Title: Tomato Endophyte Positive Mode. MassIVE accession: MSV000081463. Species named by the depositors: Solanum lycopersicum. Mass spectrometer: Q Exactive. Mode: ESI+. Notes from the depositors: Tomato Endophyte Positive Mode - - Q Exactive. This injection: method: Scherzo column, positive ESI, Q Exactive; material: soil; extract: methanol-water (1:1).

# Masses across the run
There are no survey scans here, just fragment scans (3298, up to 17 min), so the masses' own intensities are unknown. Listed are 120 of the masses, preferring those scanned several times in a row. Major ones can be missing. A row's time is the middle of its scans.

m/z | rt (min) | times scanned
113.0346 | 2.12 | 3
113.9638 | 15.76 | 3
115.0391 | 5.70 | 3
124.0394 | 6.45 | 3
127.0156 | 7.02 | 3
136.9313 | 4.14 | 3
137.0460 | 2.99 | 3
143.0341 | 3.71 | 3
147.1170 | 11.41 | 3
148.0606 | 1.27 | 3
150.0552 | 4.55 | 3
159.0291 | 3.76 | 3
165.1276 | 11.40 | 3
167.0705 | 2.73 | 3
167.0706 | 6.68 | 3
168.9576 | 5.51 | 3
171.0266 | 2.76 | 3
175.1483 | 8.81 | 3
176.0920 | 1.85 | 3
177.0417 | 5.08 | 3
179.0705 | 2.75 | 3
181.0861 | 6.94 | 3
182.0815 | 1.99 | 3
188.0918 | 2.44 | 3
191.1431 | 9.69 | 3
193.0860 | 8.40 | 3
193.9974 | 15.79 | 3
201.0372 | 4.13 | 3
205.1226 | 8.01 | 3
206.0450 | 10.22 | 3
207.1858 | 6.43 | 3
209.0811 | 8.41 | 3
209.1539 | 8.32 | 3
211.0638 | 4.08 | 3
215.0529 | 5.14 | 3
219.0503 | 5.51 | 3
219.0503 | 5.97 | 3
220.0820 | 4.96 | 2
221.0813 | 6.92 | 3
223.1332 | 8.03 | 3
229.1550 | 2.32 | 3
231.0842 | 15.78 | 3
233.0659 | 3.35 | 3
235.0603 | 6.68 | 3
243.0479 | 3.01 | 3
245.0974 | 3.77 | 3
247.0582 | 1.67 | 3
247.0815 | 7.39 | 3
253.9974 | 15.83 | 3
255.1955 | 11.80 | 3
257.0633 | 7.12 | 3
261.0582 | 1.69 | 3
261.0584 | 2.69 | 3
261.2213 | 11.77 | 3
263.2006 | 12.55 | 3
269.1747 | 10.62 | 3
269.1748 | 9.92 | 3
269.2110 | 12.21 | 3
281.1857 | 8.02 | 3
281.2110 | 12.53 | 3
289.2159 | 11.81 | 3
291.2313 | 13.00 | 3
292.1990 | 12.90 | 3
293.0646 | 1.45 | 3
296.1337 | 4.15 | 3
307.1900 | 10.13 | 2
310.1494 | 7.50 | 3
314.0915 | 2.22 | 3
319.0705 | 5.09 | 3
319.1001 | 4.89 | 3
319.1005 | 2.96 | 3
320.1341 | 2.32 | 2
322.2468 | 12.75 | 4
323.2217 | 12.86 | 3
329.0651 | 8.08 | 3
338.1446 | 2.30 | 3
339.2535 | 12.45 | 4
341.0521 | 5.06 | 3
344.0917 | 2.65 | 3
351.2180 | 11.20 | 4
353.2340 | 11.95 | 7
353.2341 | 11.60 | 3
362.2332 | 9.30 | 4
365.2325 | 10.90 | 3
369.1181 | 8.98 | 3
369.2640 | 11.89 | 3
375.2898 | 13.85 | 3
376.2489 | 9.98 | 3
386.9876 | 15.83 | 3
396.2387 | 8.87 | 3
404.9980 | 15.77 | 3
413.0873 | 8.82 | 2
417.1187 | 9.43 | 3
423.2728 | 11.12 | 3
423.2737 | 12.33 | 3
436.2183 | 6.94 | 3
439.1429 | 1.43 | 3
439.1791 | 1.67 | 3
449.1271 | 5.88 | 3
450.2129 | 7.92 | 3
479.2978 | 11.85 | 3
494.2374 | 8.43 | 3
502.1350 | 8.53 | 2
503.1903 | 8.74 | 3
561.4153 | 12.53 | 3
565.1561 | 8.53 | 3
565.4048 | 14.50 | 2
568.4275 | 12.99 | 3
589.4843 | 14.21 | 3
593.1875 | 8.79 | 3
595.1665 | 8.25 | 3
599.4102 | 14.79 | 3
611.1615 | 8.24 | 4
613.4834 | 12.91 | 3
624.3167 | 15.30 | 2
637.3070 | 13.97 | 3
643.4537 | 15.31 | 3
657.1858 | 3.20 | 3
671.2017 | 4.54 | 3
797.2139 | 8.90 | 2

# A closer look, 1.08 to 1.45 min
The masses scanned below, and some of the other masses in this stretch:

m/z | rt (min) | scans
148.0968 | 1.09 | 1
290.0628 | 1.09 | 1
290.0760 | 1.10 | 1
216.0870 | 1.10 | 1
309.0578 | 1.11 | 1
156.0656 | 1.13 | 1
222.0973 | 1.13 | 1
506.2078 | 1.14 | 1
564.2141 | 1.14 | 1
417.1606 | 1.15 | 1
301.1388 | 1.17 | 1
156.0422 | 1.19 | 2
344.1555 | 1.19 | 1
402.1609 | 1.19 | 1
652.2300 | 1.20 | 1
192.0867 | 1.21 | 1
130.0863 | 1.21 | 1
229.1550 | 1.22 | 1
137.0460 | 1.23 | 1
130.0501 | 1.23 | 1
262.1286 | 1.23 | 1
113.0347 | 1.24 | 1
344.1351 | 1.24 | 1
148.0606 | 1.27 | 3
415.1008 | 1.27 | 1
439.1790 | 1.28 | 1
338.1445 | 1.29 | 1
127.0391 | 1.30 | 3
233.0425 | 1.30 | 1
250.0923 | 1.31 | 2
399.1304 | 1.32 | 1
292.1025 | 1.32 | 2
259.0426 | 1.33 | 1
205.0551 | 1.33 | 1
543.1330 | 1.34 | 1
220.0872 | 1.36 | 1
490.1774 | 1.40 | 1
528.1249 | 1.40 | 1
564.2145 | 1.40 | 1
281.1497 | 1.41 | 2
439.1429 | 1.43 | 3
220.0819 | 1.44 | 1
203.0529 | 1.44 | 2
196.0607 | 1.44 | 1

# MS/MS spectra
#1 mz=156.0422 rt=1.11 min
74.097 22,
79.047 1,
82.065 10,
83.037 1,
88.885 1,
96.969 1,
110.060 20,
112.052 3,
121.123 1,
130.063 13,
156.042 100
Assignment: Ion formula probably C5H11KNO2+. This ion alone may not settle the call.

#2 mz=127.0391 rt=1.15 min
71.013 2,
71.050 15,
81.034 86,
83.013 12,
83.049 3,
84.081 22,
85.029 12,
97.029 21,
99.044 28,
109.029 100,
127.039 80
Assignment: Losses from the precursor: H2O to 109.029, CO to 99.044, CH2O to 97.029, CH2O2 to 81.034. By mass alone: 109.029 C6H5O2+, 99.044 C5H7O2+, 97.029 C5H5O2+, 85.029 C4H5O2+, 83.013 C4H3O2+, 81.034 C5H5O+, 71.050 C4H7O+. Formula: undetermined. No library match.

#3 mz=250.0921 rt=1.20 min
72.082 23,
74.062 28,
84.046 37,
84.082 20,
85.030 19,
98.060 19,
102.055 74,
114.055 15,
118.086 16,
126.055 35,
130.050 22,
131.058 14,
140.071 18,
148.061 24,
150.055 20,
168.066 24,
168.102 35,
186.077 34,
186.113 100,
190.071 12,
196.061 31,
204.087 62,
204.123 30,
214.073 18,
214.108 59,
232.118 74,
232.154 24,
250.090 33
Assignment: Composition C9H16NO7+; not identified further.

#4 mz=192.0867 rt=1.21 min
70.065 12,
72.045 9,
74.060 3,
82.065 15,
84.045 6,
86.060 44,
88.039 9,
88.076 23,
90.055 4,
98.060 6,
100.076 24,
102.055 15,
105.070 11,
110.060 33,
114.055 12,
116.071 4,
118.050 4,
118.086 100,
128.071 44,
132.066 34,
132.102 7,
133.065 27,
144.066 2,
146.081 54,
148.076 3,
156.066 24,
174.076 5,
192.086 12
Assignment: Tentatively CC(NC(C(=O)O)C(C)O)C(=O)O (C7H13NO5, [M+H]+). Class: Carboxylic acids and derivatives.
Fragment ions: 70.065 C4H8N+; 72.045 C3H6NO+; 82.065 C5H8N+; 84.045 C4H6NO+; 86.060 C4H8NO+; 88.039 C3H6NO2+; 88.076 C4H10NO+; 98.060 C5H8NO+; 100.076 C5H10NO+; 102.055 C4H8NO2+; 110.060 C6H8NO+; 114.055 C5H8NO2+; 118.050 C4H8NO3+; 118.086 C5H12NO2+; 128.071 C6H10NO2+; 132.066 C5H10NO3+; 146.081 C6H12NO3+; 156.066 C7H10NO3+; 174.076 C7H12NO4+; 192.086 C7H14NO5+ (precursor)
Candidates for C7H13NO5 [M+H]+, with the chance of each: CC(NC(C(=O)O)C(C)O)C(=O)O: 0.51; CCC(NC(CO)C(=O)O)C(=O)O: 0.14; none of these: 0.35

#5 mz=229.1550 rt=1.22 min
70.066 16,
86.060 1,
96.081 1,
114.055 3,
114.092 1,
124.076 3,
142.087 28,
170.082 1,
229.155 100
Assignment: Tentatively Tmap, CC(C(=O)N1CCCC1C(=O)[O-])[N+](C)(C)C (C11H21N2O3, [M]+). Class: Carboxylic acids and derivatives.
Fragment ions: 70.066 C4H8N+; 114.055 C5H8NO2+; 114.092 C6H12NO+; 124.076 C7H10NO+; 142.087 C7H12NO2+; 170.082 C8H12NO3+; 229.155 C11H21N2O3+ (precursor)
Candidates for C11H20N2O3 [M]+, with the chance of each: Tmap, CC(C(=O)N1CCCC1C(=O)[O-])[N+](C)(C)C: 0.69; none of these: 0.31

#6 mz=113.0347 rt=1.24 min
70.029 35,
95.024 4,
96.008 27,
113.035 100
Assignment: Likely Uracil, O=c1cc[nH]c(=O)[nH]1 (C4H4N2O2, [M+H]+). Class: Diazines.
Fragment ions: 70.029 C3H4NO+; 95.024 C4H3N2O+; 96.008 C4H2NO2+; 113.035 C4H5N2O2+ (precursor)
Candidates for C4H4N2O2 [M+H]+, with the chance of each: Uracil, O=c1cc[nH]c(=O)[nH]1: 0.80; none of these: 0.20

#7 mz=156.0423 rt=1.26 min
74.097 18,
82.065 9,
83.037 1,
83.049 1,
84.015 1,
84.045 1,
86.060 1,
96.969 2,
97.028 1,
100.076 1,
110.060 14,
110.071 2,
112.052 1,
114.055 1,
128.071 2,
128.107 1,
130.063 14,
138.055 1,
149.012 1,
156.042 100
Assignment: Formula: undetermined. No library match.

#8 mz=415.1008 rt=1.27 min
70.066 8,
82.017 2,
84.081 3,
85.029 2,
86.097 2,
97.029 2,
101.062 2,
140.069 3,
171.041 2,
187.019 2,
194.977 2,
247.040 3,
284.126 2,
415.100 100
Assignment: By mass alone: 97.029 C5H5O2+, 86.097 C5H12N+, 85.029 C4H5O2+, 84.081 C5H10N+, 70.066 C4H8N+. Commonly read as 86.097 (leucine or isoleucine immonium), 84.081 (lysine or pipecolate immonium), 70.066 (proline immonium), though other structures fit. Formula: undetermined. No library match.

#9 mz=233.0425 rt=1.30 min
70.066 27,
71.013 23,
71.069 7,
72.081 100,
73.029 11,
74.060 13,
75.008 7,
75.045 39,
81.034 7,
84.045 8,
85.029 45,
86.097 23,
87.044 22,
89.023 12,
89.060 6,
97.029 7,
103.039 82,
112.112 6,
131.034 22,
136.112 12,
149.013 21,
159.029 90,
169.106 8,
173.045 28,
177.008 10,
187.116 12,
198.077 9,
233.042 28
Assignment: By mass alone: 103.039 C4H7O3+, 97.029 C5H5O2+, 89.060 C4H9O2+, 89.023 C3H5O3+, 87.044 C4H7O2+, 85.029 C4H5O2+, 84.045 C4H6NO+, 81.034 C5H5O+, 75.045 C3H7O2+, 75.008 C2H3O3+, 74.060 C3H8NO+, 73.029 C3H5O2+, 72.081 C4H10N+, 71.013 C3H3O2+, 70.066 C4H8N+. Commonly read as 70.066 (proline immonium), though other structures fit. Formula: undetermined. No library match.

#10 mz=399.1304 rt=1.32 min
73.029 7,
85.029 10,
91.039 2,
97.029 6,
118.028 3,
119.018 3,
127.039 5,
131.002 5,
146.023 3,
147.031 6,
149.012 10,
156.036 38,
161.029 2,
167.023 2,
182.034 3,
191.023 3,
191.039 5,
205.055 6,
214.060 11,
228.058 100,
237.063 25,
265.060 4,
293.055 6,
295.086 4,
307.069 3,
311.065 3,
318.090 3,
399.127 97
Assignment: By mass alone: 97.029 C5H5O2+, 85.029 C4H5O2+, 73.029 C3H5O2+. Formula: undetermined. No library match.

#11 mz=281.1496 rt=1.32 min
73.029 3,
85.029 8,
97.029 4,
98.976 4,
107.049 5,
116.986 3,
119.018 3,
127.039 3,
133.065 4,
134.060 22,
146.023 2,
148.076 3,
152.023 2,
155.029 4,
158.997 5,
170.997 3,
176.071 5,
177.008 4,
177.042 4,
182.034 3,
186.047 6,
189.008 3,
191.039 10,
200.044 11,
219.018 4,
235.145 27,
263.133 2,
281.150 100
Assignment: Ion formula probably C14H21N2O4+.
Fragment ions: 73.029 C3H5O2+; 85.029 C4H5O2+; 97.029 C5H5O2+; 107.049 C7H7O+; 127.039 C6H7O3+; 133.065 C9H9O+; 134.060 C8H8NO+; 148.076 C9H10NO+; 176.071 C10H10NO2+; 177.042 C9H7NO3+•; 235.145 C13H19N2O2+; 281.150 C14H21N2O4+ (precursor)

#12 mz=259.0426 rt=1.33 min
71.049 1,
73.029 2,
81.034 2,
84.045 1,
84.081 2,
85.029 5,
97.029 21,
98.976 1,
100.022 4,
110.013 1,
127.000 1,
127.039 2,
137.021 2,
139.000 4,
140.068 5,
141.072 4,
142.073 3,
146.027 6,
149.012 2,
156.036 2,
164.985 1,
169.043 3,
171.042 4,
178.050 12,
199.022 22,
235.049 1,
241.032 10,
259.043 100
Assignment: Losses from the precursor: H2O to 241.032, C2H4O2 to 199.022. By mass alone: 97.029 C5H5O2+, 85.029 C4H5O2+, 81.034 C5H5O+, 73.029 C3H5O2+. Formula: undetermined. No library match.

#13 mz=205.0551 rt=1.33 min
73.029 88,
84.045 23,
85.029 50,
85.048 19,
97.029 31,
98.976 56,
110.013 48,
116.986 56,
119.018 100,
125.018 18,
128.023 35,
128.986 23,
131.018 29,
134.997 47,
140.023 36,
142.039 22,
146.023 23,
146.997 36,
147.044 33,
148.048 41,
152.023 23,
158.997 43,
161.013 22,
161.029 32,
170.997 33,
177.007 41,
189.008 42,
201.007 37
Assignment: By mass alone: 97.029 C5H5O2+, 85.029 C4H5O2+, 73.029 C3H5O2+. Formula: undetermined. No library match.

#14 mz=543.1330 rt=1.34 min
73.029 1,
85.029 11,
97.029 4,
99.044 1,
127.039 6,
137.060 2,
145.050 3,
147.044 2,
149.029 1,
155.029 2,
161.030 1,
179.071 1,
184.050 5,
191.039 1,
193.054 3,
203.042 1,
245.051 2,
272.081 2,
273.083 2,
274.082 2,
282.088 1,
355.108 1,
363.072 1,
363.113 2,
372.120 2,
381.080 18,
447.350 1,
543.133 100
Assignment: Ion formula probably C21H28NaO15+. A better scan would help confirm this.
Fragment ions: 73.029 C3H5O2+; 85.029 C4H5O2+; 97.029 C5H5O2+; 99.044 C5H7O2+; 127.039 C6H7O3+; 137.060 C8H9O2+; 145.050 C6H9O4+; 147.044 C9H7O2+; 179.071 C10H11O3+; 184.050 C10H9NaO2+•; 245.051 C6H13O10+; 273.083 C8H17O10+; 274.082 C13H15NaO5+•; 363.113 C11H23O13+; 381.080 C15H18NaO10+; 543.133 C21H28NaO15+ (precursor)

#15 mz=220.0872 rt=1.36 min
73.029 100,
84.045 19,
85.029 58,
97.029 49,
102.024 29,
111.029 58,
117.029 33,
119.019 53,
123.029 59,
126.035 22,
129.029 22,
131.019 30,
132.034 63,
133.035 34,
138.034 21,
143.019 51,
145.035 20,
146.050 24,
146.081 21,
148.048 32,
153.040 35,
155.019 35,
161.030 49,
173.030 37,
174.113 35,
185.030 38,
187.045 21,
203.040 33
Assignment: By mass alone: 174.113 C8H16NO3+, 146.081 C6H12NO3+. Formula: undetermined. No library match.

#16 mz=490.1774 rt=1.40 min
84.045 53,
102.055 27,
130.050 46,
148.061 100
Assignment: Probably not a sample metabolite as such: magnesium adduct ion, MgC17H30N4O11+.

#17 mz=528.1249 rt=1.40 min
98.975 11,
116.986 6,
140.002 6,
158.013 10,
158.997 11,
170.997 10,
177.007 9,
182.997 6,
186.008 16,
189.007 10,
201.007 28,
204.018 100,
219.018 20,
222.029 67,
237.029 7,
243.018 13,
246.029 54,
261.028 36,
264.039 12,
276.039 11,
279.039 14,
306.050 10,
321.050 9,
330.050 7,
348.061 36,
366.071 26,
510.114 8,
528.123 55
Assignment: Losses from the precursor: C6H10O5 to 366.071, C6H12O6 to 348.061, C12H20O10 to 204.018. Ranked ion formulas (unconfirmed): C15H32NO15P2+ 0.19. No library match.

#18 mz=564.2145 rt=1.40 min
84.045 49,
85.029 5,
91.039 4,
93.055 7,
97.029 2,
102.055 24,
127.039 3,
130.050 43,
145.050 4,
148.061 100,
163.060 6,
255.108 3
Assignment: By mass alone: 163.060 C6H11O5+, 130.050 C5H8NO3+, 102.055 C4H8NO2+, 93.055 C3H9O3+, 84.045 C4H6NO+. Commonly read as 84.045 (glutamate or glutamine fragment), though other structures fit. Formula: undetermined. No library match.

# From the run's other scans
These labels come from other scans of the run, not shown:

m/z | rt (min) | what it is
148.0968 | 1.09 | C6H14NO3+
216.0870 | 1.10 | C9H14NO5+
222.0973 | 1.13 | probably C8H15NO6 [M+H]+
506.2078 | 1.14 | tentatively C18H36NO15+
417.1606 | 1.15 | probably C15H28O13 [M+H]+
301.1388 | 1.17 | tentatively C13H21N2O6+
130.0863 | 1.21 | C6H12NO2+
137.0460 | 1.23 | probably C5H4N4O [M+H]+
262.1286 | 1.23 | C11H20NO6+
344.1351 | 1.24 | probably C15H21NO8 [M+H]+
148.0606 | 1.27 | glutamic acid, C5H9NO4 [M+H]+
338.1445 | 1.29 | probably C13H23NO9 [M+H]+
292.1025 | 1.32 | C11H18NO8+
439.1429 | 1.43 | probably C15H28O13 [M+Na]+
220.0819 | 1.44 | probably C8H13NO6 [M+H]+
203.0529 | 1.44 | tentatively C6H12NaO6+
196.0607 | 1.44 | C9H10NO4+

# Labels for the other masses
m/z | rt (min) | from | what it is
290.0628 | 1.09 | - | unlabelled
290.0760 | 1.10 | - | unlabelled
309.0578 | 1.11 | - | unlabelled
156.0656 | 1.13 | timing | probably [M+H-2H2O]+ of the molecule that gives 192.0867 (tentatively CC(NC(C(=O)O)C(C)O)C(=O)O)
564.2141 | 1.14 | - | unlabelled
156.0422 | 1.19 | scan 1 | tentatively C5H11KNO2+
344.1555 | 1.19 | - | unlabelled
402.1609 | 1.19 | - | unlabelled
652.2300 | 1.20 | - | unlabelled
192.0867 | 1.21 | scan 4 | tentatively CC(NC(C(=O)O)C(C)O)C(=O)O, C7H13NO5 [M+H]+
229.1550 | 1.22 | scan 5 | tentatively Tmap, C11H21N2O3 [M]+
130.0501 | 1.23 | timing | probably [M+H-H2O]+ of the molecule that gives 148.0606 (glutamic acid)
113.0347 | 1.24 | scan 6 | likely Uracil, C4H4N2O2 [M+H]+
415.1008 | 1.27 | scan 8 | unlabelled
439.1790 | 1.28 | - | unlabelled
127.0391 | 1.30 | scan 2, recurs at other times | unlabelled (perhaps background, or a peak's tail)
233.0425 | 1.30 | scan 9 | unlabelled
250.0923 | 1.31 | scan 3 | probably C9H16NO7+
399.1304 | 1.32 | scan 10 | unlabelled
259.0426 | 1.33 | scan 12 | unlabelled
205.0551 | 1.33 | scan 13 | unlabelled
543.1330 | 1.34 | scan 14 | tentatively C21H28NaO15+
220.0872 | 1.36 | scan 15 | unlabelled
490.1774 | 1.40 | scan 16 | probably a magnesium adduct ion
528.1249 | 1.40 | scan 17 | unlabelled
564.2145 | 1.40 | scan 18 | unlabelled
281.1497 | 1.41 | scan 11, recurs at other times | tentatively C14H21N2O4+ (perhaps background, or a peak's tail)

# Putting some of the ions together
- At 1.21 min, 2 masses probably come from one molecule, tentatively CC(NC(C(=O)O)C(C)O)C(=O)O (C7H13NO5): 192.0867 [M+H]+ and 156.0656 [M+H-2H2O]+.
- At 1.27 min, 2 masses probably come from one molecule, glutamic acid (C5H9NO4): 148.0606 [M+H]+ and 130.0501 [M+H-H2O]+.